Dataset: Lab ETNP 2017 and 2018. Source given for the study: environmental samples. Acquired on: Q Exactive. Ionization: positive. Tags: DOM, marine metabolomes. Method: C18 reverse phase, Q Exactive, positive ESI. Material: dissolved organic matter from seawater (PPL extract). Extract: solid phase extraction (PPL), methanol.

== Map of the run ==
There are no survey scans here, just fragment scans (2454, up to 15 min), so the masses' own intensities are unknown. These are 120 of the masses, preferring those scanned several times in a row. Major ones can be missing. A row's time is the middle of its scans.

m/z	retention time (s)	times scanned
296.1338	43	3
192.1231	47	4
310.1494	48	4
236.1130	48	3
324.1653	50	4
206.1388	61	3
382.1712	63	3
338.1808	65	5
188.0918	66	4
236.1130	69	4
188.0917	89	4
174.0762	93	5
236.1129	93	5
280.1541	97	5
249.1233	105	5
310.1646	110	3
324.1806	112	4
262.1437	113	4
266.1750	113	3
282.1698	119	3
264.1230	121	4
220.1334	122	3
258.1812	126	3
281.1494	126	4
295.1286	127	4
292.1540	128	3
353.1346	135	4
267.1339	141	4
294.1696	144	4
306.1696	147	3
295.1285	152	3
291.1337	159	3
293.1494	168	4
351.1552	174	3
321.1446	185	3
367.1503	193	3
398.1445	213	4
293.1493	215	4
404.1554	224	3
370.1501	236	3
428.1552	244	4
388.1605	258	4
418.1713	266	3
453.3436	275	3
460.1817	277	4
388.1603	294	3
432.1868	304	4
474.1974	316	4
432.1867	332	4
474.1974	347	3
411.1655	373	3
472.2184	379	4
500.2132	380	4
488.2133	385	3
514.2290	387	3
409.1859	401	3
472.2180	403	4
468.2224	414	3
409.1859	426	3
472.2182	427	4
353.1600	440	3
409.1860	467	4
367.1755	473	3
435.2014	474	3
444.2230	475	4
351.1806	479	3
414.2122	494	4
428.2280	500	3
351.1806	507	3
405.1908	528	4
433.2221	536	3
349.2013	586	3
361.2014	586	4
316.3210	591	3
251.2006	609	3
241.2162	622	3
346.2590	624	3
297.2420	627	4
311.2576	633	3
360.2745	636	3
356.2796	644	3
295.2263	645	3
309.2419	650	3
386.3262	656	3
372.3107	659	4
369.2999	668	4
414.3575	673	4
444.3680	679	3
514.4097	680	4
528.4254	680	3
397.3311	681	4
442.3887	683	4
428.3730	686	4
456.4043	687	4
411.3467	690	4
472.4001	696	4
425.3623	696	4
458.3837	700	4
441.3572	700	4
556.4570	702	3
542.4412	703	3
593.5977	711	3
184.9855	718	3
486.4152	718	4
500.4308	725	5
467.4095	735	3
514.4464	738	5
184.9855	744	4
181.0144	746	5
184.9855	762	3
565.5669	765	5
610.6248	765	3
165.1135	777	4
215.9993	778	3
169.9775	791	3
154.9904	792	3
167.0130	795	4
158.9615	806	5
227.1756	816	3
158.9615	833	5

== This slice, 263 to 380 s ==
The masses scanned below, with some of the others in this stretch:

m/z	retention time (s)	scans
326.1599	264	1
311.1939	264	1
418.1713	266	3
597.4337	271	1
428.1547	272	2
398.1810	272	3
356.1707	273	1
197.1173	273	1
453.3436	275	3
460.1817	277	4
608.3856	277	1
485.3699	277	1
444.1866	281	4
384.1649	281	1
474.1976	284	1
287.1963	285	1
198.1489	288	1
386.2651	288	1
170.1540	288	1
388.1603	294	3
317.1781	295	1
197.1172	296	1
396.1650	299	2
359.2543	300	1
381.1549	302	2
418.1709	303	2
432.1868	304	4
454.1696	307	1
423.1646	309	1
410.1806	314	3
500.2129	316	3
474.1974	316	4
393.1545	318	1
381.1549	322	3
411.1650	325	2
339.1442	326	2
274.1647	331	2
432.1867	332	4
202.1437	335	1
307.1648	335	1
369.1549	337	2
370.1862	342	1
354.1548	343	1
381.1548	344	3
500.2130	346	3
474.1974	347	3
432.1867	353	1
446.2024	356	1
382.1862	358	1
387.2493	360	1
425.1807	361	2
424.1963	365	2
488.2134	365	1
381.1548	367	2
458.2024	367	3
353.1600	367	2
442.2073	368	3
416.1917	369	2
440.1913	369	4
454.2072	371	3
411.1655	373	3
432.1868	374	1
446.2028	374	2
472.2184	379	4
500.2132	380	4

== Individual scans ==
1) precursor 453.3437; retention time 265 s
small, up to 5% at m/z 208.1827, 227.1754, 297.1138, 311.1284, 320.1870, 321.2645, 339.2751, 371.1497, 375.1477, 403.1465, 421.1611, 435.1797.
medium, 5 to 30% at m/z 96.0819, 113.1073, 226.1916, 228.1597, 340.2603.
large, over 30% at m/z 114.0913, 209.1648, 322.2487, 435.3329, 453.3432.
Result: Composition C24H45N4O4+; not identified further. Confidence 0.99. Likely class: Lactams.
Peak assignments:
m/z 113.1073 C6H13N2+
m/z 114.0913 C6H12NO+
m/z 209.1648 C12H21N2O+
m/z 226.1916 C12H24N3O+
m/z 227.1754 C12H23N2O2+
m/z 228.1597 C12H22NO3+
m/z 322.2487 C18H32N3O2+
m/z 339.2751 C18H35N4O2+
m/z 340.2603 C18H34N3O3+
m/z 435.3329 C24H43N4O3+
m/z 453.3432 precursor

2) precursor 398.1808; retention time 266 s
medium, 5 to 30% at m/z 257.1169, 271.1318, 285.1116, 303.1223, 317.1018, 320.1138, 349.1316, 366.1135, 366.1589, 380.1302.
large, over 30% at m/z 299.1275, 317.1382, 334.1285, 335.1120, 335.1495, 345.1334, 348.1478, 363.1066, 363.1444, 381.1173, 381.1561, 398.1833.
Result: Composition C19H28NO8+; not identified further. Confidence 1.00.
Peak assignments:
m/z 257.1169 C16H17O3+
m/z 271.1318 C17H19O3+
m/z 285.1116 C17H17O4+
m/z 299.1275 C18H19O4+
m/z 303.1223 C17H19O5+
m/z 317.1018 C17H17O6+
m/z 317.1382 C18H21O5+
m/z 320.1138 C16H18NO6+
m/z 334.1285 C17H20NO6+
m/z 335.1120 C17H19O7+
m/z 335.1495 C18H23O6+
m/z 345.1334 C19H21O6+
m/z 363.1444 C19H23O7+
m/z 381.1561 C19H25O8+
m/z 398.1833 precursor

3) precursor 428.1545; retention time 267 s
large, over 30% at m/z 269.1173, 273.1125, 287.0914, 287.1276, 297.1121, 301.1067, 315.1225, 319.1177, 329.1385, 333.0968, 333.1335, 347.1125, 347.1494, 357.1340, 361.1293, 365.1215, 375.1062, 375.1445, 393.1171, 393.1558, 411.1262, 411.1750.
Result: Ion C19H26NO10+, likely [M+NH4]+ of C19H22O10; structure open. Confidence 0.95.
Peak assignments:
m/z 269.1173 C17H17O3+
m/z 273.1125 C16H17O4+
m/z 287.0914 C16H15O5+
m/z 287.1276 C17H19O4+
m/z 297.1121 C18H17O4+
m/z 301.1067 C17H17O5+
m/z 315.1225 C18H19O5+
m/z 319.1177 C17H19O6+
m/z 333.0968 C17H17O7+
m/z 333.1335 C18H21O6+
m/z 347.1125 C18H19O7+
m/z 365.1215 C18H21O8+
m/z 375.1062 C19H19O8+
m/z 393.1171 C19H21O9+
m/z 411.1262 C19H23O10+

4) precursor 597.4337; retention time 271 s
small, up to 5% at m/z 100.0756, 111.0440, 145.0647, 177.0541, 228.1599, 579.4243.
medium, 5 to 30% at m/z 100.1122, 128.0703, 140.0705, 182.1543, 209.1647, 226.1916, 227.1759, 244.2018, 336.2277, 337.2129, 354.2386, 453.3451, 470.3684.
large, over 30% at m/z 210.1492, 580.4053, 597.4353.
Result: Ion C30H57N6O6+, likely [M+H]+ of C30H56N6O6; structure open. Confidence 0.93.
Possible structures for C30H56N6O6 [M+H]+ (probability):
NC(=O)CCCCC(=O)NCCCCCCNC(=O)CCCCC(=O)NCCCCCCNC(=O)CCCCC(N)=O (in silico) (14%)
none of these (86%)
Peak assignments:
m/z 100.0756 C5H10NO+
m/z 100.1122 C6H14N+
m/z 111.0440 C6H7O2+
m/z 128.0703 C6H10NO2+
m/z 140.0705 C7H10NO2+
m/z 145.0647 C10H9O+
m/z 177.0541 C10H9O3+
m/z 182.1543 C11H20NO+
m/z 209.1647 C12H21N2O+
m/z 210.1492 C12H20NO2+
m/z 226.1916 C12H24N3O+
m/z 227.1759 C12H23N2O2+
m/z 228.1599 C12H22NO3+
m/z 244.2018 C12H26N3O2+
m/z 336.2277 C18H30N3O3+
m/z 337.2129 C18H29N2O4+
m/z 354.2386 C18H32N3O4+
m/z 470.3684 C24H48N5O4+
m/z 579.4243 C30H55N6O5+
m/z 580.4053 C30H54N5O6+
m/z 597.4353 precursor

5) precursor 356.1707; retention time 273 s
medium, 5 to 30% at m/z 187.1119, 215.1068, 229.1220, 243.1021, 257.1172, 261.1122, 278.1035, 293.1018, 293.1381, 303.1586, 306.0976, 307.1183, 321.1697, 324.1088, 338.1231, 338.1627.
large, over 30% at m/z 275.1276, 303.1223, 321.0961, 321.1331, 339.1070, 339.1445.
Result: Composition C17H26NO7+; not identified further. Confidence 1.00.
Peak assignments:
m/z 187.1119 C13H15O+
m/z 215.1068 C14H15O2+
m/z 229.1220 C15H17O2+
m/z 243.1021 C15H15O3+
m/z 257.1172 C16H17O3+
m/z 261.1122 C15H17O4+
m/z 275.1276 C16H19O4+
m/z 278.1035 C14H16NO5+
m/z 293.1018 C15H17O6+
m/z 293.1381 C16H21O5+
m/z 303.1223 C17H19O5+
m/z 307.1183 C16H19O6+
m/z 321.1331 C17H21O6+
m/z 339.1445 C17H23O7+

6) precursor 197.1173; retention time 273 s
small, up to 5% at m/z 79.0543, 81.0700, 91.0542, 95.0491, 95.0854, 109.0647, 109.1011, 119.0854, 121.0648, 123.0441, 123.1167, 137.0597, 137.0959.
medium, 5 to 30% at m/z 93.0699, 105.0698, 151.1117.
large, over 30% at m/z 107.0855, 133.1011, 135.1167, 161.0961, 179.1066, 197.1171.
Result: Neutral formula C11H16O3 ([M+H]+); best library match Loliolide, SMILES CC1(C)CC(O)CC2(C)OC(=O)C=C12. Isomers are not excluded.
Peak assignments:
m/z 79.0543 C6H7+
m/z 81.0700 C6H9+
m/z 91.0542 C7H7+
m/z 93.0699 C7H9+
m/z 95.0491 C6H7O+
m/z 95.0854 C7H11+
m/z 105.0698 C8H9+
m/z 107.0855 C8H11+
m/z 109.0647 C7H9O+
m/z 109.1011 C8H13+
m/z 119.0854 C9H11+
m/z 121.0648 C8H9O+
m/z 123.0441 C7H7O2+
m/z 123.1167 C9H15+
m/z 133.1011 C10H13+
m/z 135.1167 C10H15+
m/z 137.0597 C8H9O2+
m/z 137.0959 C9H13O+
m/z 151.1117 C10H15O+
m/z 161.0961 C11H13O+
m/z 179.1066 C11H15O2+
m/z 197.1171 precursor

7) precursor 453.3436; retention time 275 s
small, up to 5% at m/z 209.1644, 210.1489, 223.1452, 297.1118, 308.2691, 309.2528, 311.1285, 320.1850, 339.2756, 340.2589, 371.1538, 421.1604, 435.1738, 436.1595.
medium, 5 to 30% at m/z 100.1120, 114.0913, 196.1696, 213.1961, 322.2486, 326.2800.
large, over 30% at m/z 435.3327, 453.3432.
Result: Ion C24H45N4O4+, likely [M+H]+ of C24H44N4O4; structure open. Confidence 0.94.
Possible structures for C24H44N4O4 [M+H]+ (probability):
O=C1CCCCCNC(=O)CCCCCNC(=O)CCCCC(=O)NCCCCCCN1 (in silico) (9%)
O=C1CCCCC(=O)NCCCCCCNC(=O)CCCCC(=O)NCCCCCCN1 (8%)
O=C1CCCCCNC(=O)CCCCCNC(=O)CCCCCNC(=O)CCCCCN1 (6%)
none of these (77%)
Peak assignments:
m/z 100.1120 C6H14N+
m/z 114.0913 C6H12NO+
m/z 196.1696 C12H22NO+
m/z 209.1644 C12H21N2O+
m/z 210.1489 C12H20NO2+
m/z 213.1961 C12H25N2O+
m/z 223.1452 C12H19N2O2+
m/z 308.2691 C18H34N3O+
m/z 309.2528 C18H33N2O2+
m/z 322.2486 C18H32N3O2+
m/z 326.2800 C18H36N3O2+
m/z 339.2756 C18H35N4O2+
m/z 340.2589 C18H34N3O3+
m/z 435.3327 C24H43N4O3+
m/z 453.3432 precursor

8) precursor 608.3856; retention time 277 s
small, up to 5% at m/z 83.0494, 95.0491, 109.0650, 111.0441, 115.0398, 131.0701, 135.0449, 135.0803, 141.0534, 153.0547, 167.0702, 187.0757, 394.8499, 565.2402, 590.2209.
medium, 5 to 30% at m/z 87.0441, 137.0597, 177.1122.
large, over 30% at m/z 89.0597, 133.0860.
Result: [M+NH4]+ of C26H54O14: HO-PEG13-OH, OCCOCCOCCOCCOCCOCCOCCOCCOCCOCCOCCOCCOCCO. Confidence 0.94.
Possible structures for C26H54O14 [M+NH4]+ (probability):
HO-PEG13-OH, OCCOCCOCCOCCOCCOCCOCCOCCOCCOCCOCCOCCOCCO (94%)
none of these (6%)
Peak assignments:
m/z 87.0441 C4H7O2+
m/z 89.0597 C4H9O2+ (*CCOCCO)
m/z 95.0491 C6H7O+
m/z 111.0441 C6H7O2+
m/z 131.0701 C6H11O3+
m/z 133.0860 C6H13O3+ (*CCOCCOCCO)
m/z 135.0449 C8H7O2+
m/z 135.0803 C9H11O+
m/z 137.0597 C8H9O2+
m/z 167.0702 C9H11O3+
m/z 177.1122 C8H17O4+ (*CCOCCOCCOCCO)

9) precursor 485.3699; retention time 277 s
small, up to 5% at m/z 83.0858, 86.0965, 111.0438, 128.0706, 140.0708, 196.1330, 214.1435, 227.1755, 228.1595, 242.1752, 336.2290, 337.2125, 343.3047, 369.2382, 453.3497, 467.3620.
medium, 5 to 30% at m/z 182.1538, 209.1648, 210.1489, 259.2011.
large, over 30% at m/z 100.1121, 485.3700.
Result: Ion C25H49N4O5+, likely [M+H]+ of C25H48N4O5; structure open. Confidence 0.98.
Peak assignments:
m/z 83.0858 C6H11+
m/z 86.0965 C5H12N+
m/z 100.1121 C6H14N+
m/z 111.0438 C6H7O2+
m/z 128.0706 C6H10NO2+
m/z 140.0708 C7H10NO2+
m/z 182.1538 C11H20NO+
m/z 196.1330 C11H18NO2+
m/z 209.1648 C12H21N2O+
m/z 210.1489 C12H20NO2+
m/z 214.1435 C11H20NO3+
m/z 227.1755 C12H23N2O2+
m/z 228.1595 C12H22NO3+
m/z 242.1752 C13H24NO3+
m/z 259.2011 C13H27N2O3+
m/z 343.3047 C18H39N4O2+
m/z 369.2382 C19H33N2O5+
m/z 485.3700 precursor

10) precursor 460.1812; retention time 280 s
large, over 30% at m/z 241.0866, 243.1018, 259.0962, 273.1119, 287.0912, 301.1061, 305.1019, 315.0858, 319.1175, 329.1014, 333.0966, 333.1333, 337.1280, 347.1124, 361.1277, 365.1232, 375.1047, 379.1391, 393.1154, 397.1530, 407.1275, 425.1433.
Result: Composition C20H30NO11+; not identified further. Confidence 0.99.
Peak assignments:
m/z 241.0866 C15H13O3+
m/z 243.1018 C15H15O3+
m/z 301.1061 C17H17O5+
m/z 315.0858 C17H15O6+
m/z 319.1175 C17H19O6+
m/z 329.1014 C18H17O6+
m/z 333.0966 C17H17O7+
m/z 333.1333 C18H21O6+
m/z 337.1280 C17H21O7+
m/z 347.1124 C18H19O7+
m/z 361.1277 C19H21O7+
m/z 365.1232 C18H21O8+
m/z 379.1391 C19H23O8+
m/z 425.1433 C20H25O10+

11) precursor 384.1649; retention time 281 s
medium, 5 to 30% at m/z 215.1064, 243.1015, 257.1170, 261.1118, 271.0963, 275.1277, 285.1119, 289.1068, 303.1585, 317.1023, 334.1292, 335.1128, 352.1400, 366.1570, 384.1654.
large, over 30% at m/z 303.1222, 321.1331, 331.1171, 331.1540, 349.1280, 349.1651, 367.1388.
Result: Composition C18H26NO8+; not identified further. Confidence 1.00.
Peak assignments:
m/z 215.1064 C14H15O2+
m/z 243.1015 C15H15O3+
m/z 257.1170 C16H17O3+
m/z 261.1118 C15H17O4+
m/z 271.0963 C16H15O4+
m/z 275.1277 C16H19O4+
m/z 285.1119 C17H17O4+
m/z 289.1068 C16H17O5+
m/z 303.1222 C17H19O5+
m/z 317.1023 C17H17O6+
m/z 321.1331 C17H21O6+
m/z 331.1171 C18H19O6+
m/z 334.1292 C17H20NO6+
m/z 335.1128 C17H19O7+
m/z 349.1280 C18H21O7+
m/z 352.1400 C17H22NO7+
m/z 367.1388 C18H23O8+
m/z 384.1654 precursor

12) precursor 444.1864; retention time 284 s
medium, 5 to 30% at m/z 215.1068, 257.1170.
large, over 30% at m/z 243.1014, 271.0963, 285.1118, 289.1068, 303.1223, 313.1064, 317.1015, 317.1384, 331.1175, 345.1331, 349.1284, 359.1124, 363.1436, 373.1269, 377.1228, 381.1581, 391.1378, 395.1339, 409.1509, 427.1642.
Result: Composition C20H30NO10+; not identified further. Confidence 1.00.
Peak assignments:
m/z 215.1068 C14H15O2+
m/z 243.1014 C15H15O3+
m/z 285.1118 C17H17O4+
m/z 303.1223 C17H19O5+
m/z 313.1064 C18H17O5+
m/z 317.1015 C17H17O6+
m/z 317.1384 C18H21O5+
m/z 331.1175 C18H19O6+
m/z 345.1331 C19H21O6+
m/z 349.1284 C18H21O7+
m/z 359.1124 C19H19O7+
m/z 363.1436 C19H23O7+
m/z 373.1269 C20H21O7+
m/z 377.1228 C19H21O8+
m/z 391.1378 C20H23O8+
m/z 395.1339 C19H23O9+
m/z 409.1509 C20H25O9+

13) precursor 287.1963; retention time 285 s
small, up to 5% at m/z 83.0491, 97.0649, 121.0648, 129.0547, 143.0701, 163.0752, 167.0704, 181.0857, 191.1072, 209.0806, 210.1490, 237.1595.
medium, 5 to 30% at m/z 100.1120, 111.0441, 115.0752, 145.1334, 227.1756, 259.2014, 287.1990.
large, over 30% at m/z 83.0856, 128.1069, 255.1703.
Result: Composition C14H27N2O4+; not identified further. Confidence 1.00.
Peak assignments:
m/z 83.0856 C6H11+
m/z 100.1120 C6H14N+
m/z 111.0441 C6H7O2+
m/z 115.0752 C6H11O2+
m/z 128.1069 C7H14NO+
m/z 129.0547 C6H9O3+
m/z 145.1334 C7H17N2O+
m/z 227.1756 C12H23N2O2+
m/z 255.1703 C13H23N2O3+
m/z 259.2014 C13H27N2O3+
m/z 287.1990 precursor

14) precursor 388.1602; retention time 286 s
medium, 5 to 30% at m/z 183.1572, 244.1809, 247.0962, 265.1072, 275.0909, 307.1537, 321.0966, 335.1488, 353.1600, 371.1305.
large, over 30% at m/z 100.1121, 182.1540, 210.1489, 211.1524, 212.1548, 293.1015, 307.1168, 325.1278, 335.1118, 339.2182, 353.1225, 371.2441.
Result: Composition C17H26NO9+; not identified further. Confidence 1.00.
Peak assignments:
m/z 182.1540 C11H20NO+
m/z 210.1489 C12H20NO2+
m/z 212.1548 C16H20+•
m/z 247.0962 C14H15O4+
m/z 265.1072 C14H17O5+
m/z 275.0909 C15H15O5+
m/z 293.1015 C15H17O6+
m/z 307.1168 C16H19O6+
m/z 321.0966 C16H17O7+
m/z 325.1278 C16H21O7+
m/z 335.1118 C17H19O7+
m/z 353.1225 C17H21O8+

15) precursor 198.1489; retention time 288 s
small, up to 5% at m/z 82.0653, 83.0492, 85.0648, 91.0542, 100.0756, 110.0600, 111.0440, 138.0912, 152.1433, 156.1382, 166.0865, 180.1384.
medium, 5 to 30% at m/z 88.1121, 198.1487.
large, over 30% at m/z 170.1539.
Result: Composition C11H20NO2+; not identified further. Confidence 1.00.
Peak assignments:
m/z 85.0648 C5H9O+
m/z 88.1121 C5H14N+
m/z 152.1433 C10H18N+
m/z 170.1539 C10H20NO+
m/z 198.1487 precursor

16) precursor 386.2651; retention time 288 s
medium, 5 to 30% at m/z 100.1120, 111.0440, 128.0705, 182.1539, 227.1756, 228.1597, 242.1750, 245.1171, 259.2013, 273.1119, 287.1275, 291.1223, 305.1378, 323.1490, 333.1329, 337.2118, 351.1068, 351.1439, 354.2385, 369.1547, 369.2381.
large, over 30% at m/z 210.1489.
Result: Ion C19H36N3O5+, likely [M+H]+ of C19H35N3O5; structure open. Confidence 0.75.
Peak assignments:
m/z 100.1120 C6H14N+
m/z 111.0440 C6H7O2+
m/z 128.0705 C6H10NO2+
m/z 182.1539 C11H20NO+
m/z 210.1489 C12H20NO2+
m/z 227.1756 C12H23N2O2+
m/z 228.1597 C12H22NO3+
m/z 242.1750 C13H24NO3+
m/z 259.2013 C13H27N2O3+
m/z 337.2118 C18H29N2O4+
m/z 354.2385 C18H32N3O4+
m/z 369.2381 C19H33N2O5+

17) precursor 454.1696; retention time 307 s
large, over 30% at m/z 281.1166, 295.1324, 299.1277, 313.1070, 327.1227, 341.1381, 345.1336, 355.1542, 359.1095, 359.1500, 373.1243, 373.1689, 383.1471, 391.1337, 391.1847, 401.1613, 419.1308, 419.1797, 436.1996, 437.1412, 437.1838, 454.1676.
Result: Composition C19H29NNaO10+; not identified further. This ion alone may not settle the call. Confidence 0.93.
Peak assignments:
m/z 281.1166 C18H17O3+
m/z 299.1277 C18H19O4+
m/z 313.1070 C18H17O5+
m/z 437.1412 C19H26NaO10+
m/z 454.1676 precursor

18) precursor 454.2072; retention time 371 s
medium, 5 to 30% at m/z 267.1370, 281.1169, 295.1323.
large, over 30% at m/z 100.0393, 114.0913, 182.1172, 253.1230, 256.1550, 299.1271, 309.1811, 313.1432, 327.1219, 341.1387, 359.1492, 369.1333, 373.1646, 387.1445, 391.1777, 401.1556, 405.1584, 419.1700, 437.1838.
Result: Composition C22H32NO9+; not identified further. Confidence 1.00.
Peak assignments:
m/z 182.1172 C10H16NO2+
m/z 256.1550 C13H22NO4+
m/z 295.1323 C19H19O3+
m/z 313.1432 C19H21O4+
m/z 327.1219 C19H19O5+
m/z 341.1387 C20H21O5+
m/z 359.1492 C20H23O6+
m/z 369.1333 C21H21O6+
m/z 373.1646 C21H25O6+
m/z 387.1445 C21H23O7+
m/z 419.1700 C22H27O8+

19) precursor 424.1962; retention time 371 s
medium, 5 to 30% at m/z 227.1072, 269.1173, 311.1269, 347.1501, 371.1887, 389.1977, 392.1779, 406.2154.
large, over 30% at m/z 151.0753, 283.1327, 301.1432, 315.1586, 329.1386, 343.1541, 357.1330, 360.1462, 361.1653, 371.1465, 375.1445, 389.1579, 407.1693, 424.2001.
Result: Ion C21H30NO8+, likely [M+NH4]+ of C21H26O8; structure open. Confidence 0.92.
Peak assignments:
m/z 151.0753 C9H11O2+
m/z 227.1072 C15H15O2+
m/z 283.1327 C18H19O3+
m/z 301.1432 C18H21O4+
m/z 311.1269 C19H19O4+
m/z 315.1586 C19H23O4+
m/z 329.1386 C19H21O5+
m/z 343.1541 C20H23O5+
m/z 347.1501 C19H23O6+
m/z 357.1330 C20H21O6+
m/z 361.1653 C20H25O6+
m/z 375.1445 C20H23O7+
m/z 389.1579 C21H25O7+
m/z 407.1693 C21H27O8+
m/z 424.2001 precursor

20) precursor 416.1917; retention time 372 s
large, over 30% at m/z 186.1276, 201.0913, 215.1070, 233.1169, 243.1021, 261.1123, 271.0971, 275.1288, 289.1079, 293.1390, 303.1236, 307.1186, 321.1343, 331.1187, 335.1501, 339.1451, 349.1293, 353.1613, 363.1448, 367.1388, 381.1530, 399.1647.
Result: Composition C19H30NO9+; not identified further. Confidence 1.00.
Peak assignments:
m/z 186.1276 C13H16N+
m/z 201.0913 C13H13O2+
m/z 215.1070 C14H15O2+
m/z 233.1169 C14H17O3+
m/z 271.0971 C16H15O4+
m/z 275.1288 C16H19O4+
m/z 289.1079 C16H17O5+
m/z 293.1390 C16H21O5+
m/z 303.1236 C17H19O5+
m/z 307.1186 C16H19O6+
m/z 321.1343 C17H21O6+
m/z 331.1187 C18H19O6+
m/z 335.1501 C18H23O6+
m/z 339.1451 C17H23O7+
m/z 349.1293 C18H21O7+
m/z 353.1613 C18H25O7+
m/z 363.1448 C19H23O7+
m/z 367.1388 C18H23O8+
m/z 381.1530 C19H25O8+
m/z 399.1647 C19H27O9+

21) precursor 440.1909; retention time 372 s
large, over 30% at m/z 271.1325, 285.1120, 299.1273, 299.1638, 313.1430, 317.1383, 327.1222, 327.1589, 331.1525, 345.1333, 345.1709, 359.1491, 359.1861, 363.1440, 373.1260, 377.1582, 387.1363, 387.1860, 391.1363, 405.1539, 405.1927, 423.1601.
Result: Ion C21H30NO9+, likely [M+NH4]+ of C21H26O9; structure open. Confidence 0.97.
Peak assignments:
m/z 271.1325 C17H19O3+
m/z 299.1273 C18H19O4+
m/z 299.1638 C19H23O3+
m/z 313.1430 C19H21O4+
m/z 317.1383 C18H21O5+
m/z 327.1222 C19H19O5+
m/z 327.1589 C20H23O4+
m/z 331.1525 C19H23O5+
m/z 345.1333 C19H21O6+
m/z 345.1709 C20H25O5+
m/z 359.1491 C20H23O6+
m/z 363.1440 C19H23O7+
m/z 373.1260 C20H21O7+
m/z 377.1582 C20H25O7+
m/z 405.1539 C21H25O8+

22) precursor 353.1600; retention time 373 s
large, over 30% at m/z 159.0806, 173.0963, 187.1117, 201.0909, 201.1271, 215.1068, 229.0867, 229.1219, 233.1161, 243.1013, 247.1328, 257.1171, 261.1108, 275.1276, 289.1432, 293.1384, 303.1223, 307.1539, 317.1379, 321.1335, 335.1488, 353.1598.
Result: Ion C18H25O7+, likely [M+H]+ of C18H24O7; structure open. Confidence 0.92.
Peak assignments:
m/z 159.0806 C11H11O+
m/z 173.0963 C12H13O+
m/z 187.1117 C13H15O+
m/z 201.0909 C13H13O2+
m/z 201.1271 C14H17O+
m/z 215.1068 C14H15O2+
m/z 229.1219 C15H17O2+
m/z 233.1161 C14H17O3+
m/z 243.1013 C15H15O3+
m/z 247.1328 C15H19O3+
m/z 257.1171 C16H17O3+
m/z 261.1108 C15H17O4+
m/z 275.1276 C16H19O4+
m/z 289.1432 C17H21O4+
m/z 293.1384 C16H21O5+
m/z 303.1223 C17H19O5+
m/z 307.1539 C17H23O5+
m/z 317.1379 C18H21O5+
m/z 321.1335 C17H21O6+
m/z 335.1488 C18H23O6+
m/z 353.1598 precursor

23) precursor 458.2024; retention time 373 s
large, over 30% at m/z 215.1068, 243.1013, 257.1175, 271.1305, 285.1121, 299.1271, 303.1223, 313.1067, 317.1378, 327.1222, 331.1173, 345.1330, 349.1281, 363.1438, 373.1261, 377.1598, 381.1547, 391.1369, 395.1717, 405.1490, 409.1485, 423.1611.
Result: Ion C21H32NO10+, likely [M+NH4]+ of C21H28O10; structure open. Confidence 0.96.
Peak assignments:
m/z 215.1068 C14H15O2+
m/z 243.1013 C15H15O3+
m/z 299.1271 C18H19O4+
m/z 313.1067 C18H17O5+
m/z 317.1378 C18H21O5+
m/z 327.1222 C19H19O5+
m/z 331.1173 C18H19O6+
m/z 345.1330 C19H21O6+
m/z 349.1281 C18H21O7+
m/z 363.1438 C19H23O7+
m/z 373.1261 C20H21O7+
m/z 377.1598 C20H25O7+
m/z 381.1547 C19H25O8+
m/z 391.1369 C20H23O8+
m/z 395.1717 C20H27O8+
m/z 409.1485 C20H25O9+

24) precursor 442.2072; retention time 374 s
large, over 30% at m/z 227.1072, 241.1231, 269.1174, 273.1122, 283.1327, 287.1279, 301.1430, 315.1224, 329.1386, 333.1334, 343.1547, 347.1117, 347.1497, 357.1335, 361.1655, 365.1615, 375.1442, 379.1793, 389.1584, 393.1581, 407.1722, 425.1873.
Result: Ion C21H32NO9+, likely [M+NH4]+ of C21H28O9; structure open. Confidence 0.98.
Peak assignments:
m/z 227.1072 C15H15O2+
m/z 241.1231 C16H17O2+
m/z 283.1327 C18H19O3+
m/z 301.1430 C18H21O4+
m/z 315.1224 C18H19O5+
m/z 329.1386 C19H21O5+
m/z 333.1334 C18H21O6+
m/z 343.1547 C20H23O5+
m/z 347.1117 C18H19O7+
m/z 347.1497 C19H23O6+
m/z 357.1335 C20H21O6+
m/z 361.1655 C20H25O6+
m/z 375.1442 C20H23O7+
m/z 389.1584 C21H25O7+
m/z 407.1722 C21H27O8+

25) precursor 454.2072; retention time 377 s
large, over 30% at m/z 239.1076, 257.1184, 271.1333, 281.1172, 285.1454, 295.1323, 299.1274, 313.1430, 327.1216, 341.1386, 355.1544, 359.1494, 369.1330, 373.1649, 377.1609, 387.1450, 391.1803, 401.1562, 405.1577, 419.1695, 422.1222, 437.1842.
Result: Ion C22H32NO9+, likely [M+NH4]+ of C22H28O9; structure open. Confidence 0.97.
Peak assignments:
m/z 239.1076 C16H15O2+
m/z 257.1184 C16H17O3+
m/z 271.1333 C17H19O3+
m/z 295.1323 C19H19O3+
m/z 313.1430 C19H21O4+
m/z 327.1216 C19H19O5+
m/z 341.1386 C20H21O5+
m/z 355.1544 C21H23O5+
m/z 359.1494 C20H23O6+
m/z 369.1330 C21H21O6+
m/z 373.1649 C21H25O6+
m/z 377.1609 C20H25O7+
m/z 387.1450 C21H23O7+
m/z 419.1695 C22H27O8+

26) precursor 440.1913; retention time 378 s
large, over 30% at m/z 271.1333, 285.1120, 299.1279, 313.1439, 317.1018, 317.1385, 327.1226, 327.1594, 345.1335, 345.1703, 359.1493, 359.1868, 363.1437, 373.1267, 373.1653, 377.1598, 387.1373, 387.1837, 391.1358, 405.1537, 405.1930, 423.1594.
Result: Composition C21H30NO9+; not identified further. Confidence 1.00.
Peak assignments:
m/z 271.1333 C17H19O3+
m/z 299.1279 C18H19O4+
m/z 313.1439 C19H21O4+
m/z 317.1385 C18H21O5+
m/z 327.1226 C19H19O5+
m/z 327.1594 C20H23O4+
m/z 345.1335 C19H21O6+
m/z 345.1703 C20H25O5+
m/z 359.1493 C20H23O6+
m/z 363.1437 C19H23O7+
m/z 373.1267 C20H21O7+
m/z 377.1598 C20H25O7+
m/z 405.1537 C21H25O8+

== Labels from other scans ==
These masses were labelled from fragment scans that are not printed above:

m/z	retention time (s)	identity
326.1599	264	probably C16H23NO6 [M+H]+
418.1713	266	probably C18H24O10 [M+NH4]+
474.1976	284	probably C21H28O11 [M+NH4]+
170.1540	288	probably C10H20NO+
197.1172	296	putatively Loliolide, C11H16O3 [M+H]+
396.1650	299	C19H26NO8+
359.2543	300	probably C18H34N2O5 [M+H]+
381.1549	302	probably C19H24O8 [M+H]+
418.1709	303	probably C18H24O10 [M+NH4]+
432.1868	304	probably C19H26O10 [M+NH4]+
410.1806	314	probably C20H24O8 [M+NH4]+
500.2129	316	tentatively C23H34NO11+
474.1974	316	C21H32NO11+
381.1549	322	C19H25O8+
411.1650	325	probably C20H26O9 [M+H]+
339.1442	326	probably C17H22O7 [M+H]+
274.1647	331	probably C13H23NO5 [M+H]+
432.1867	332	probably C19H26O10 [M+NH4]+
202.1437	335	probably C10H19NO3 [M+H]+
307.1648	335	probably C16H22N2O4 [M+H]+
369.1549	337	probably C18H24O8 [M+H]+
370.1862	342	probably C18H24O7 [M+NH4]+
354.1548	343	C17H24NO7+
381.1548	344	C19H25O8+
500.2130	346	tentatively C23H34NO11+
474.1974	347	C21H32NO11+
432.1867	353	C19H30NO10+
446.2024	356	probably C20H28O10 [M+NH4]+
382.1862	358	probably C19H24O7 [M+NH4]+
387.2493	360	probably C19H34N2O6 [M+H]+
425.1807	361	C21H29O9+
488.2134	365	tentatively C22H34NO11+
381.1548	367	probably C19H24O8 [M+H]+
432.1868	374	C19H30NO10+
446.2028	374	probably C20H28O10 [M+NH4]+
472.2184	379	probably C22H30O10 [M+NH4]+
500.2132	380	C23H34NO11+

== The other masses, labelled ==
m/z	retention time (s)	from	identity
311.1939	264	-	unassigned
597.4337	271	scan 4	probably C30H56N6O6 [M+H]+
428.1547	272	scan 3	probably C19H22O10 [M+NH4]+
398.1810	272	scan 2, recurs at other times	C19H28NO8+ (perhaps background, or a peak's tail)
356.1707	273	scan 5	C17H26NO7+
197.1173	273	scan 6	putatively Loliolide, C11H16O3 [M+H]+
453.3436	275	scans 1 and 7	probably C24H44N4O4 [M+H]+
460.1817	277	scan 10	C20H30NO11+
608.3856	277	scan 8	HO-PEG13-OH, C26H54O14 [M+NH4]+, usually a lab contaminant
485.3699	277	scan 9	probably C25H48N4O5 [M+H]+
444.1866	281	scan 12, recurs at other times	C20H30NO10+ (perhaps background, or a peak's tail)
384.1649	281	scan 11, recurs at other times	C18H26NO8+ (perhaps background, or a peak's tail)
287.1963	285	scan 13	C14H27N2O4+
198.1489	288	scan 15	C11H20NO2+
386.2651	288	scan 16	probably C19H35N3O5 [M+H]+
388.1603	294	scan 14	C17H26NO9+
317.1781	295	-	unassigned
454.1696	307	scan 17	probably C19H29NNaO10+
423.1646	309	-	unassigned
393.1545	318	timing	probably [M+H]+ of the molecule that gives 410.1806 (C20H24O8)
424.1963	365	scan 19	probably C21H26O8 [M+NH4]+
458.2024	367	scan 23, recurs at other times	probably C21H28O10 [M+NH4]+ (perhaps background, or a peak's tail)
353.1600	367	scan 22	probably C18H24O7 [M+H]+
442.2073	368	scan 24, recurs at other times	probably C21H28O9 [M+NH4]+ (perhaps background, or a peak's tail)
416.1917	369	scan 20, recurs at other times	C19H30NO9+ (perhaps background, or a peak's tail)
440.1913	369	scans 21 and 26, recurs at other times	probably C21H26O9 [M+NH4]+ (perhaps background, or a peak's tail)
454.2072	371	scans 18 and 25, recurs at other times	probably C22H28O9 [M+NH4]+ (perhaps background, or a peak's tail)
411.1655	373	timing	probably [M+H-H2O]+ of the molecule that gives 446.2028 (C20H28O10)

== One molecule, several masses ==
- At 314 s, 2 masses probably come from one molecule, C20H24O8: 410.1806 [M+NH4]+ and 393.1545 [M+H]+.
- At 374 s, 2 masses probably come from one molecule, C20H28O10: 446.2028 [M+NH4]+ and 411.1655 [M+H-H2O]+.